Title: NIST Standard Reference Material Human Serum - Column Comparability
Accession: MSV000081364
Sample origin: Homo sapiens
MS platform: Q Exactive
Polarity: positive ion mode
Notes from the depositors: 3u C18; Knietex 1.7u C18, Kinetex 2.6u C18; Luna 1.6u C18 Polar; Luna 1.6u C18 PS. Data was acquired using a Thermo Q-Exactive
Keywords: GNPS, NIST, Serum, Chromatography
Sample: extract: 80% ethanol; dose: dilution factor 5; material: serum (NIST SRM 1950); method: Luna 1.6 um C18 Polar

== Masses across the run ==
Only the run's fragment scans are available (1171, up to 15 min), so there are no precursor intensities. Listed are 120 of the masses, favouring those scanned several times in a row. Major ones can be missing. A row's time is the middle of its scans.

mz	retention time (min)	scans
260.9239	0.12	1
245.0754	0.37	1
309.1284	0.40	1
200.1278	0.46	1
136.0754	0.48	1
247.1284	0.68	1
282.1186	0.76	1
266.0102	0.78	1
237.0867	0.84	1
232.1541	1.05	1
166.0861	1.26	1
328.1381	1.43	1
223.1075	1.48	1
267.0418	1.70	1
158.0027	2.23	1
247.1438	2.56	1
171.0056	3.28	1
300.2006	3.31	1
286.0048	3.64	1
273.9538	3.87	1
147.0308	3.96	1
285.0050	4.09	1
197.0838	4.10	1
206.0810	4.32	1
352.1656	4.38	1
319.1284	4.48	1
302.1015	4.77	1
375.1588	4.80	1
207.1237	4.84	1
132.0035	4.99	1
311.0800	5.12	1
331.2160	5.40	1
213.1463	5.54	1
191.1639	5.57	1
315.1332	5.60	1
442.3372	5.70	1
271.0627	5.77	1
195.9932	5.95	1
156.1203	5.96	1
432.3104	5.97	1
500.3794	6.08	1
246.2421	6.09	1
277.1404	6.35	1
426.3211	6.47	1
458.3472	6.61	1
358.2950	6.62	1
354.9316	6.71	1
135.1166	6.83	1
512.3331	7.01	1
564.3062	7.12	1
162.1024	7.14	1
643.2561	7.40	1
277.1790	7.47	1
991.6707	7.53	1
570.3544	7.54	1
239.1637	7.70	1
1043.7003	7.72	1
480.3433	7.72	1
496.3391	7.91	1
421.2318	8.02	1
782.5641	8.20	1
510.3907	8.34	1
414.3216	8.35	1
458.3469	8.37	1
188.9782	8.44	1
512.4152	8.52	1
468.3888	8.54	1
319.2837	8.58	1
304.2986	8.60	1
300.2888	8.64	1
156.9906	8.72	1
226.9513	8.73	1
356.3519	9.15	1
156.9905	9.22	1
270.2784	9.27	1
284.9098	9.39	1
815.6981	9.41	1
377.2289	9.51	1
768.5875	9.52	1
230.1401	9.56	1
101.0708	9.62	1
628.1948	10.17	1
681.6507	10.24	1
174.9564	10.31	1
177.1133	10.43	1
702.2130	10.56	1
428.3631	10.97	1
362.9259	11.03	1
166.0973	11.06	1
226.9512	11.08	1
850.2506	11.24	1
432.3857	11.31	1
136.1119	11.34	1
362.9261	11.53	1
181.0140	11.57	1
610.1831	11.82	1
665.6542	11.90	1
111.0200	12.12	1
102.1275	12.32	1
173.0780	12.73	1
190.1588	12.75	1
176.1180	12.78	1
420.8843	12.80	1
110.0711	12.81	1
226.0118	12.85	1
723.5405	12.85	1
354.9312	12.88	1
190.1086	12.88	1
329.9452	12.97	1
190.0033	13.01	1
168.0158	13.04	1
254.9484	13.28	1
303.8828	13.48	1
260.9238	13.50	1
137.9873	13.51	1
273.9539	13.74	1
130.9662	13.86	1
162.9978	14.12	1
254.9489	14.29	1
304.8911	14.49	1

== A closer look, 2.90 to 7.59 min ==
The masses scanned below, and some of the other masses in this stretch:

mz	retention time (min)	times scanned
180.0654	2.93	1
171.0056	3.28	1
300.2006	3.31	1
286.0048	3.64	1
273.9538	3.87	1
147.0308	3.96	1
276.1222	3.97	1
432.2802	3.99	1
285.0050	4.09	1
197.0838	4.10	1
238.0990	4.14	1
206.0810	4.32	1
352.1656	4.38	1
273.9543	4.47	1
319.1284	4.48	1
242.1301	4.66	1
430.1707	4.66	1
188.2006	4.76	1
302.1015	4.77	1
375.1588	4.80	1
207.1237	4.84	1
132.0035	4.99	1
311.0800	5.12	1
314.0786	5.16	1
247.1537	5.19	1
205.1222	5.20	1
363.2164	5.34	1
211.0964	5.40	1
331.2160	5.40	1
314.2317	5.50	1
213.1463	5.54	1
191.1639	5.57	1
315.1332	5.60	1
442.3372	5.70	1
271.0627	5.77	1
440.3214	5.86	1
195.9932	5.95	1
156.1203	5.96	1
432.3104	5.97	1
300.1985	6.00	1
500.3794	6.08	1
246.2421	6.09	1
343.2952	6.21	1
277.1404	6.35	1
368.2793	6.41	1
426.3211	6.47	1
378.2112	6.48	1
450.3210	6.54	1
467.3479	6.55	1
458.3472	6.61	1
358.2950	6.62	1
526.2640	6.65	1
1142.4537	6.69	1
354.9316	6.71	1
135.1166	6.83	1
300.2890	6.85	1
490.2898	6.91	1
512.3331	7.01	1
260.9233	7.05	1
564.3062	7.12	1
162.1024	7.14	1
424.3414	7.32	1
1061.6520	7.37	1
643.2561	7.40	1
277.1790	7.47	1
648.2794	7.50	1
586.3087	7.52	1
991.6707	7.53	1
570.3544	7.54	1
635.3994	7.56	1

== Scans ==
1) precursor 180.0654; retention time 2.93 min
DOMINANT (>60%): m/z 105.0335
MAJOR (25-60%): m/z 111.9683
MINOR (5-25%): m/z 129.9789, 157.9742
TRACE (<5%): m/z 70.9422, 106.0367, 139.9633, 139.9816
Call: Composition C9H10NO3+; not identified further. (p = 1.00).
Peak assignments: 105.0335: C7H5O+ loss of C2H5NO2

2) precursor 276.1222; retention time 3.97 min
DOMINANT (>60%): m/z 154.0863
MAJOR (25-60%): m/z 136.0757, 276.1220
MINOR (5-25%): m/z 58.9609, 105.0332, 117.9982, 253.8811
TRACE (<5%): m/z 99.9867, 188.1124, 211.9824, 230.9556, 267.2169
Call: C15H18NO4+; most likely C15H17NO4 as [M+H]+. No structure assigned. (p = 0.96). Class: Benzene and substituted derivatives.
Peak assignments: 105.0332: C7H5O+; 136.0757: C8H10NO+; 154.0863: C8H12NO2+; 276.1220: precursor
Possible structures for C15H17NO4 [M+H]+ (probability): 0.44 3-benzoyloxy-8-azabicyclo[3.2.1]octane-2-carboxylic acid, O=C(OC1CC2CCC(N2)C1C(=O)O)c1ccccc1; 0.56 none of these

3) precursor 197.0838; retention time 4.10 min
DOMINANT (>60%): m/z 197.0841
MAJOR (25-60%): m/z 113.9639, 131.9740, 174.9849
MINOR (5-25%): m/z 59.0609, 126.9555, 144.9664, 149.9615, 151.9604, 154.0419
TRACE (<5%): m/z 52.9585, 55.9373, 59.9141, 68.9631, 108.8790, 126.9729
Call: Composition C10H14ClN2+; not identified further. Some main peaks are unassigned, so the spectrum may be mixed.

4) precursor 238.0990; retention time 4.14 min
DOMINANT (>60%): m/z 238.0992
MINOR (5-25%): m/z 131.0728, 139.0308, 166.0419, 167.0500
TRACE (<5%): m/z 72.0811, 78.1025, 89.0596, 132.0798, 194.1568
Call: Composition C13H17ClNO+; not identified further. (p = 1.00). Class: Oxazinanes.
Peak assignments: 72.0811: C4H10N+; 131.0728: C9H9N+•; 132.0798: C9H10N+; 139.0308: C8H8Cl+ loss of C5H9NO; 166.0419: C9H9ClN+ loss of C4H8O; 167.0500: C9H10ClN+•; 238.0992: precursor

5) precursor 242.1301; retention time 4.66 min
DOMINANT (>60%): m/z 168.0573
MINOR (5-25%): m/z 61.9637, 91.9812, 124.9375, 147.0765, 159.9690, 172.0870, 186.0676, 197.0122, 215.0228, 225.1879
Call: Tentatively threo-Dihydrobupropion, CC(NC(C)(C)C)C(O)c1cccc(Cl)c1 (C13H20ClNO, [M+H]+). (p = 0.62). Class: Benzene and substituted derivatives.
Peak assignments: 168.0573: C9H11ClN+ loss of C4H10O; 186.0676: C9H13ClNO+ loss of C4H8
Possible structures for C13H20ClNO [M+H]+ (probability): 0.62 threo-Dihydrobupropion, CC(NC(C)(C)C)C(O)c1cccc(Cl)c1; 0.38 none of these

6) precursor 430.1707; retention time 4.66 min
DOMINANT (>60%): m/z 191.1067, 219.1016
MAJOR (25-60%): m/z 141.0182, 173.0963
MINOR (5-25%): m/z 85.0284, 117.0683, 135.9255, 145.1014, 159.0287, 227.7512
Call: [M+NH4]+ of C19H24O10; a weak lead is CC(Cc1ccc(C(C)C(=O)OC2OC(C(=O)O)C(O)C(O)C2O)cc1)C(=O)O or something close to it. (p = 0.50).
Peak assignments: 85.0284: C4H5O2+; 141.0182: C6H5O4+; 145.1014: C11H13+; 159.0287: C6H7O5+; 173.0963: C12H13O+; 191.1067: C12H15O2+; 219.1016: C13H15O3+
Possible structures for C19H24O10 [M+NH4]+ (probability): 0.35 CC(Cc1ccc(C(C)C(=O)OC2OC(C(=O)O)C(O)C(O)C2O)cc1)C(=O)O; 0.04 CC(Cc1ccc(C(C)C(=O)O)cc1)C(=O)OC1OC(C(=O)O)C(O)C(O)C1O (in silico); 0.61 none of these

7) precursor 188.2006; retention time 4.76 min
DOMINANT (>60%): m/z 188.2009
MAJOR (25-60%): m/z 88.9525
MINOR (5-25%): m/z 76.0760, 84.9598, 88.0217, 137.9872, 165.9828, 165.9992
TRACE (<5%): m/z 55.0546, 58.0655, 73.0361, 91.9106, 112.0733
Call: C11H26NO+; most likely C11H25NO as [M+H]+. No structure assigned.

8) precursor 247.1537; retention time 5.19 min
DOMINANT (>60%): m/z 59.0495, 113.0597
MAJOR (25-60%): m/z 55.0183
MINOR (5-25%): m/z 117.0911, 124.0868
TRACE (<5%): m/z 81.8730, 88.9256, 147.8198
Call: C12H23O5+; most likely C12H22O5 as [M+H]+. No structure assigned. (p = 0.99).
Peak assignments: 55.0183: C3H3O+; 59.0495: C3H7O+; 113.0597: C6H9O2+; 117.0911: C6H13O2+

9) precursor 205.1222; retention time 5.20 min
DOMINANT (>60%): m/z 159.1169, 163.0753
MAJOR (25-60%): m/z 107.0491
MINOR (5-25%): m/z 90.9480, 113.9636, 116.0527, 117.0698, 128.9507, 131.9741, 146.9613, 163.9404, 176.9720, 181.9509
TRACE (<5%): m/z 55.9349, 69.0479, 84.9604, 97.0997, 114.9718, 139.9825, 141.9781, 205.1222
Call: Composition C13H17O2+; not identified further. (p = 1.00).
Peak assignments: 107.0491: C7H7O+ loss of C6H10O; 117.0698: C9H9+ loss of C4H8O2; 159.1169: C12H15+ loss of CH2O2; 163.0753: C10H11O2+ loss of C3H6; 205.1222: precursor

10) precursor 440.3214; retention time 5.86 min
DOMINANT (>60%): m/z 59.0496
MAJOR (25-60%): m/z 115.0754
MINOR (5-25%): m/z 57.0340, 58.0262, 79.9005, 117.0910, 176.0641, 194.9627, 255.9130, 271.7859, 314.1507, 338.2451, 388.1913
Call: Tentative composition C21H46NO8+. (p = 0.61).
Peak assignments: 57.0340: C3H5O+; 59.0496: C3H7O+; 115.0754: C6H11O2+; 117.0910: C6H13O2+

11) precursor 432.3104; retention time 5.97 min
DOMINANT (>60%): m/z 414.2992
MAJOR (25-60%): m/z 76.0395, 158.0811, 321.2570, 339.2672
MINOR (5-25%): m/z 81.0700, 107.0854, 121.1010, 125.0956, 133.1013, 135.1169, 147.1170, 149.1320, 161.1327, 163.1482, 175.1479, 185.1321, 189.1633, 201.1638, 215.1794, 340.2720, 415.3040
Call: Composition C26H42NO4+; not identified further. (p = 1.00). Class: Steroids and steroid derivatives.
Peak assignments: 76.0395: C2H6NO2+; 81.0700: C6H9+; 107.0854: C8H11+; 121.1010: C9H13+; 125.0956: C8H13O+; 133.1013: C10H13+; 135.1169: C10H15+; 147.1170: C11H15+; 149.1320: C11H17+; 158.0811: C7H12NO3+; 161.1327: C12H17+; 163.1482: C12H19+; 175.1479: C13H19+; 185.1321: C14H17+; 189.1633: C14H21+; 201.1638: C15H21+; 215.1794: C16H23+; 321.2570: C24H33+; 339.2672: C24H35O+ loss of C2H7NO3; 414.2992: C26H40NO3+ loss of H2O

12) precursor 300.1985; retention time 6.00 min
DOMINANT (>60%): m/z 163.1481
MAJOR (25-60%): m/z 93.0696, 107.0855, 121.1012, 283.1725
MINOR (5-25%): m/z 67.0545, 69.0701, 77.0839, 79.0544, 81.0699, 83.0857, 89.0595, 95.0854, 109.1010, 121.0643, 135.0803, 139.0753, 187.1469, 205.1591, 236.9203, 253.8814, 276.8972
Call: Composition C16H30NO2S+; not identified further. (p = 0.93).
Peak assignments: 67.0545: C5H7+; 69.0701: C5H9+; 79.0544: C6H7+; 81.0699: C6H9+; 83.0857: C6H11+; 93.0696: C7H9+; 95.0854: C7H11+; 107.0855: C8H11+; 109.1010: C8H13+; 121.0643: C8H9O+; 121.1012: C9H13+; 135.0803: C9H11O+; 139.0753: C8H11O2+; 163.1481: C12H19+; 205.1591: C14H21O+; 283.1725: C16H27O2S+ loss of NH3

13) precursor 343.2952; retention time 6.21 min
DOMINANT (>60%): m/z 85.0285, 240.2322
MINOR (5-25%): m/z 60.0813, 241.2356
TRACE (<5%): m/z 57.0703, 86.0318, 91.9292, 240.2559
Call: [M]+ of C19H39N2O3: Lauramidopropyl betaine, CCCCCCCCCCCC(=O)NCCC[N+](C)(C)CC(=O)[O-], or an isomer much like it. (p = 0.97).
Peak assignments: 60.0813: C3H10N+; 85.0285: C4H5O2+; 240.2322: C15H30NO+

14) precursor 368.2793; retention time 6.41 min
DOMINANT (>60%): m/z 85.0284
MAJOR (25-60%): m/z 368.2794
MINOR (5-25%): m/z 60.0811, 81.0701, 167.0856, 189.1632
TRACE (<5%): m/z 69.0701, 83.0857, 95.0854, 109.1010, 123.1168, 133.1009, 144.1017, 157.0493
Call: Composition C21H38NO4+; not identified further. (p = 1.00).
Peak assignments: 60.0811: C3H10N+; 81.0701: C6H9+; 85.0284: C4H5O2+; 109.1010: C8H13+; 133.1009: C10H13+; 167.0856: C13H11+; 189.1632: C14H21+; 368.2794: precursor

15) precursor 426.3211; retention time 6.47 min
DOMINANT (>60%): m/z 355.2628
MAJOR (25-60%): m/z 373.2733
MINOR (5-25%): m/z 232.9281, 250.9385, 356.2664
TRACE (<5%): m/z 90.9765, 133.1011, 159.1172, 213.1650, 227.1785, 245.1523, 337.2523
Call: Likely cholic acid, CC(CCC(=O)O)C1CCC2C3C(O)CC4CC(O)CCC4(C)C3CC(O)C12C or a close isomer (C24H40O5, [M+NH4]+). This scan alone may not settle the call. (p = 0.86).
Peak assignments: 355.2628: C24H35O2+; 373.2733: C24H37O3+ loss of 2 H2O + NH3
Possible structures for C24H40O5 [M+NH4]+ (probability): 0.37 cholic acid, CC(CCC(=O)O)C1CCC2C3C(O)CC4CC(O)CCC4(C)C3CC(O)C12C; 0.08 Muricholic acid, CC(CCC(=O)O)C1CCC2C3C(O)C(O)C4CC(O)CCC4(C)C3CCC12C; 0.05 CC(CCC(=O)O)C1C(O)CC2C3C(O)CC4CCCCC4(C)C3CC(O)C21C; 0.04 CC(CCC(=O)O)C1CC(O)C2C3CCC4CC(O)CCC4(C)C3C(O)CC12C; 0.03 1,3,12-Trihydroxycholan-24-oic acid, CC(CCC(=O)O)C1CCC2C3CCC4CC(O)CC(O)C4(C)C3CC(O)C12C; 0.43 none of these

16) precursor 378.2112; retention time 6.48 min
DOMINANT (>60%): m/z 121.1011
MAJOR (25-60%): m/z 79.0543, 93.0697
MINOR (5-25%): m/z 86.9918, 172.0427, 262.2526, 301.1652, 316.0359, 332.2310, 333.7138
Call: Ranked ion formulas (unconfirmed): C17H32NO8+, score 0.57. The first would be C17H28O8 as [M+NH4]+. If C17H32NO8+: fragments: 301.1652 C15H25O6+, 121.1011 C9H13+, 93.0697 C7H9+, 79.0543 C6H7+. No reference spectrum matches.

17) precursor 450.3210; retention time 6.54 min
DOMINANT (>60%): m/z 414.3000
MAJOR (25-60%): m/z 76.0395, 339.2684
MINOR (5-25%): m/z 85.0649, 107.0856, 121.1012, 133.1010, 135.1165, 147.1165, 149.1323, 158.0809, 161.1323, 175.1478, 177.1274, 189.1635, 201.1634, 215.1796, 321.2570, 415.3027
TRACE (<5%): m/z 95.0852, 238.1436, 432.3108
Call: C26H43NO5, seen as [M+H]+. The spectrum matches Glycoursodeoxycholic acid, C1(C(C)CCC(=O)NCC(=O)O)CCC2C3C(O)CC4CC(O)CCC4(C)C3CCC12C (MSI level 2). The spectrum does not separate it from glycodeoxycholic acid (CC(CCC(=O)NCC(=O)O)C1CCC2C3CCC4CC(O)CCC4(C)C3CC(O)C12C).
Peak assignments: 76.0395: C2H6NO2+; 85.0649: C5H9O+; 95.0852: C7H11+; 107.0856: C8H11+; 121.1012: C9H13+; 133.1010: C10H13+; 135.1165: C10H15+; 147.1165: C11H15+; 149.1323: C11H17+; 158.0809: C7H12NO3+; 161.1323: C12H17+; 175.1478: C13H19+; 177.1274: C12H17O+; 189.1635: C14H21+; 201.1634: C15H21+; 215.1796: C16H23+; 238.1436: C13H20NO3+; 321.2570: C24H33+; 339.2684: C24H35O+; 414.3000: C26H40NO3+ loss of 2 H2O; 432.3108: C26H42NO4+ loss of H2O

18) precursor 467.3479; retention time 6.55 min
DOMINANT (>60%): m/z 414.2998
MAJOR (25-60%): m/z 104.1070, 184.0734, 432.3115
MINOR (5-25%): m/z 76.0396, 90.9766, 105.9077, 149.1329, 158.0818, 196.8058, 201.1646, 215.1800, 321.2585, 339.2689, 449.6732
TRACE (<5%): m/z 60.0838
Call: Elutes with scan 17, and together they fit one molecule, C26H43NO5, as [M+H]+ there and [M+NH4]+ here. That would make the ion C26H47N2O5+.
Peak assignments: 76.0396: C2H6NO2+; 104.1070: C5H14NO+; 149.1329: C11H17+; 158.0818: C7H12NO3+; 201.1646: C15H21+; 215.1800: C16H23+; 321.2585: C24H33+; 339.2689: C24H35O+; 414.2998: C26H40NO3+ loss of 2 H2O + NH3; 432.3115: C26H42NO4+ loss of H2O + NH3
Possible structures for C26H43NO5 [M+NH4]+ (probability): 0.10 Glycohyodeoxycholic acid, CC(CCC(=O)NCC(=O)O)C1CCC2C3CC(O)C4CC(O)CCC4(C)C3CCC12C; 0.09 Glycoursodeoxycholic acid, CC(CCC(=O)NCC(=O)O)C1CCC2C3C(O)CC4CC(O)CCC4(C)C3CCC12C; 0.07 glycodeoxycholic acid, CC(CCC(=O)NCC(=O)O)C1CCC2C3CCC4CC(O)CCC4(C)C3CC(O)C12C; 0.74 none of these

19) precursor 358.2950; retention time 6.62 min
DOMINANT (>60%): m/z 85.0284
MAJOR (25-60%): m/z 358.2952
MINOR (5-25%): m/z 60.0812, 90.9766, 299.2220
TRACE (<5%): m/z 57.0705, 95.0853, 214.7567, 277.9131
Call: [M+H]+ of CAR 13:0, C20H39NO4 (rule-based lipid annotation).
Peak assignments: 60.0812: C3H10N+; 85.0284: C4H5O2+; 299.2220: C17H31O4+ loss of C3H9N; 358.2952: precursor

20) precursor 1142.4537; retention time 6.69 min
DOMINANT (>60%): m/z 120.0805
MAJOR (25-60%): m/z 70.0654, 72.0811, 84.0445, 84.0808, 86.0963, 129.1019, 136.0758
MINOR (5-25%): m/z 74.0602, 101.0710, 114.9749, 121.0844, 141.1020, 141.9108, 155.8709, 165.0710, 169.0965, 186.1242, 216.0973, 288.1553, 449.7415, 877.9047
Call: No formula scored well. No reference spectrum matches.

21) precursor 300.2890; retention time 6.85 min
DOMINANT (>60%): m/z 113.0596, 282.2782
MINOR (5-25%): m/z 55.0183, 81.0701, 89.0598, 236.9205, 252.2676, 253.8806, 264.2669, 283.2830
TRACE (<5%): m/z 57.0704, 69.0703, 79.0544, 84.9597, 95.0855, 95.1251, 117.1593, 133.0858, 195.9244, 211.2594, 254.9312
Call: Composition C18H38NO2+; not identified further. (p = 0.99).
Peak assignments: 55.0183: C3H3O+; 57.0704: C4H9+; 69.0703: C5H9+; 81.0701: C6H9+; 113.0596: C6H9O2+; 252.2676: C17H34N+ loss of CH4O2; 282.2782: C18H36NO+ loss of H2O

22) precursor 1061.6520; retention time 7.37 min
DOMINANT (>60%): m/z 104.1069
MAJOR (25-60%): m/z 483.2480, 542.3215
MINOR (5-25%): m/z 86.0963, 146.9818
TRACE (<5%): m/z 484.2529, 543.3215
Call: Composition C52H100N2NaO14P2+; not identified further. (p = 0.91).
Peak assignments: 86.0963: C5H12N+; 104.1069: C5H14NO+; 146.9818: C2H5NaO4P+

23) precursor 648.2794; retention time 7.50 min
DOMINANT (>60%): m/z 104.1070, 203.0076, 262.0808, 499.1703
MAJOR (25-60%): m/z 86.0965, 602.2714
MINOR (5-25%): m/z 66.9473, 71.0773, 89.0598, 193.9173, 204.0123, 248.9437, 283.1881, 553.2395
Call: No formula scored well. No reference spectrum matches.

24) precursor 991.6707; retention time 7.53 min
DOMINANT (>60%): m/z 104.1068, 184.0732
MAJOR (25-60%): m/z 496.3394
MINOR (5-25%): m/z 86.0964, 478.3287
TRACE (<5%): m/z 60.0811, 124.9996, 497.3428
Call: Composition C48H101N2O14P2+; not identified further. (p = 0.98).
Peak assignments: 60.0811: C3H10N+; 86.0964: C5H12N+; 104.1068: C5H14NO+; 124.9996: C2H6O4P+; 184.0732: C5H15NO4P+; 478.3287: C24H49NO6P+; 496.3394: C24H51NO7P+

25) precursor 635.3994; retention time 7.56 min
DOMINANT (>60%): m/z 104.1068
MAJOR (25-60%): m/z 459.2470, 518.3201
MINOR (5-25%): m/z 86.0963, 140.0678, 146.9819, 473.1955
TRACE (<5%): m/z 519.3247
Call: No formula scored well. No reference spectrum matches.

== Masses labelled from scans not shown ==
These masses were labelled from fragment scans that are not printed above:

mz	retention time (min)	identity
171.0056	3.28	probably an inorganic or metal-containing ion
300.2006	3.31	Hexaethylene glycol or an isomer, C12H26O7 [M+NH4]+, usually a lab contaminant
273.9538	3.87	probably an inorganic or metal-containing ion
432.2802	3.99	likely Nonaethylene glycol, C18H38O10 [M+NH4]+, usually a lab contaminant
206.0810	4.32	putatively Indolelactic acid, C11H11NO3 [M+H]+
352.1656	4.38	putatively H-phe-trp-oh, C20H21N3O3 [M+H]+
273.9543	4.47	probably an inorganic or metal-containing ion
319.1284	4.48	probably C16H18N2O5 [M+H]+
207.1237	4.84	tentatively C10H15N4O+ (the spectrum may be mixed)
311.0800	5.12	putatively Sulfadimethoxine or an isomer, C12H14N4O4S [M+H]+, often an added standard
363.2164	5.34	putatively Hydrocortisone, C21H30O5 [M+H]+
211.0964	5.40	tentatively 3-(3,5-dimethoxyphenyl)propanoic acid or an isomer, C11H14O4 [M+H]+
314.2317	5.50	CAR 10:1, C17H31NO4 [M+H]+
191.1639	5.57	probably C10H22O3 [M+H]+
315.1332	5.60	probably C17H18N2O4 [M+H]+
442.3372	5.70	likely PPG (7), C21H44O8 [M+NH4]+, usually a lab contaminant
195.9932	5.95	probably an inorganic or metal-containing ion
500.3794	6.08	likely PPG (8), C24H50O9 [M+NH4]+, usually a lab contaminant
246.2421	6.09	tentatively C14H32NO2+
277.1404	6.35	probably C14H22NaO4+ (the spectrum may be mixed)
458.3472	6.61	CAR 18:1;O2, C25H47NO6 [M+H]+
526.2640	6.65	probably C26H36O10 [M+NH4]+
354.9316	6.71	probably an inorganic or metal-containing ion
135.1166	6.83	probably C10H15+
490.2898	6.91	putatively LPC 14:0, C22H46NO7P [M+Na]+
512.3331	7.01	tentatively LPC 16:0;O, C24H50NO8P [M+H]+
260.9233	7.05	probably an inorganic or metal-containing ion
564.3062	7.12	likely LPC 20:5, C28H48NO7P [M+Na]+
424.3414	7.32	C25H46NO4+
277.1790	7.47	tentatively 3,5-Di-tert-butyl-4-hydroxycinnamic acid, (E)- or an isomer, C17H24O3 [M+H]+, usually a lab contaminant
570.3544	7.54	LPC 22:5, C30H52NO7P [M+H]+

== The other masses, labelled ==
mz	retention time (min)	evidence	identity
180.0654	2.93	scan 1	C9H10NO3+
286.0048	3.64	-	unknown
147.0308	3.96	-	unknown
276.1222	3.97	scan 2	probably C15H17NO4 [M+H]+
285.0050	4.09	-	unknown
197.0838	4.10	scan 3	probably C10H14ClN2+ (the spectrum may be mixed)
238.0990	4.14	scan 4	C13H17ClNO+
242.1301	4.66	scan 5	tentatively threo-Dihydrobupropion, C13H20ClNO [M+H]+
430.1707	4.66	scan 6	tentatively CC(Cc1ccc(C(C)C(=O)OC2OC(C(=O)O)C(O)C(O)C2O)cc1)C(=O)O or an isomer, C19H24O10 [M+NH4]+
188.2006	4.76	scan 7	probably C11H25NO [M+H]+
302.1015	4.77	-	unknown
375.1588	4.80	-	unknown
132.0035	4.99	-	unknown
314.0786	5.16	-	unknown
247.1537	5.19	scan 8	probably C12H22O5 [M+H]+
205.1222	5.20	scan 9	C13H17O2+
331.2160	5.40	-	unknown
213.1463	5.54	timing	probably [M+Na]+ of the molecule that gives 191.1639 (C10H22O3)
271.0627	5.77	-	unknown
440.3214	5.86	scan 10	tentatively C21H46NO8+
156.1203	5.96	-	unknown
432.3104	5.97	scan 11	C26H42NO4+
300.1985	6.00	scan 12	C16H30NO2S+
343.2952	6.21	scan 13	Lauramidopropyl betaine or an isomer, C19H39N2O3 [M]+, usually a lab contaminant
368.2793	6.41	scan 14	C21H38NO4+
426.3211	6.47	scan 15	likely cholic acid or an isomer, C24H40O5 [M+NH4]+
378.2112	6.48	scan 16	unknown
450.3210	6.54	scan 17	putatively Glycoursodeoxycholic acid or an isomer, C26H43NO5 [M+H]+
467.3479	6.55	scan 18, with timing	probably [M+NH4]+ of the molecule that gives 450.3210 (putatively Glycoursodeoxycholic acid or an isomer)
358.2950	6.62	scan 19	CAR 13:0, C20H39NO4 [M+H]+
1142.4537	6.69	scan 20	unknown
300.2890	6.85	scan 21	C18H38NO2+
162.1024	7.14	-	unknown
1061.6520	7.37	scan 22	C52H100N2NaO14P2+
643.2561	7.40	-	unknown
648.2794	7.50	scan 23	unknown
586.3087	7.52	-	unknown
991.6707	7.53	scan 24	C48H101N2O14P2+
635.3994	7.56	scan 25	unknown

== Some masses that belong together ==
- At 5.57 min, 2 masses probably come from one molecule, C10H22O3: 191.1639 [M+H]+ and 213.1463 [M+Na]+.
- At 6.54 min, 2 masses probably come from one molecule, putatively Glycoursodeoxycholic acid or an isomer (C26H43NO5): 450.3210 [M+H]+ and 467.3479 [M+NH4]+.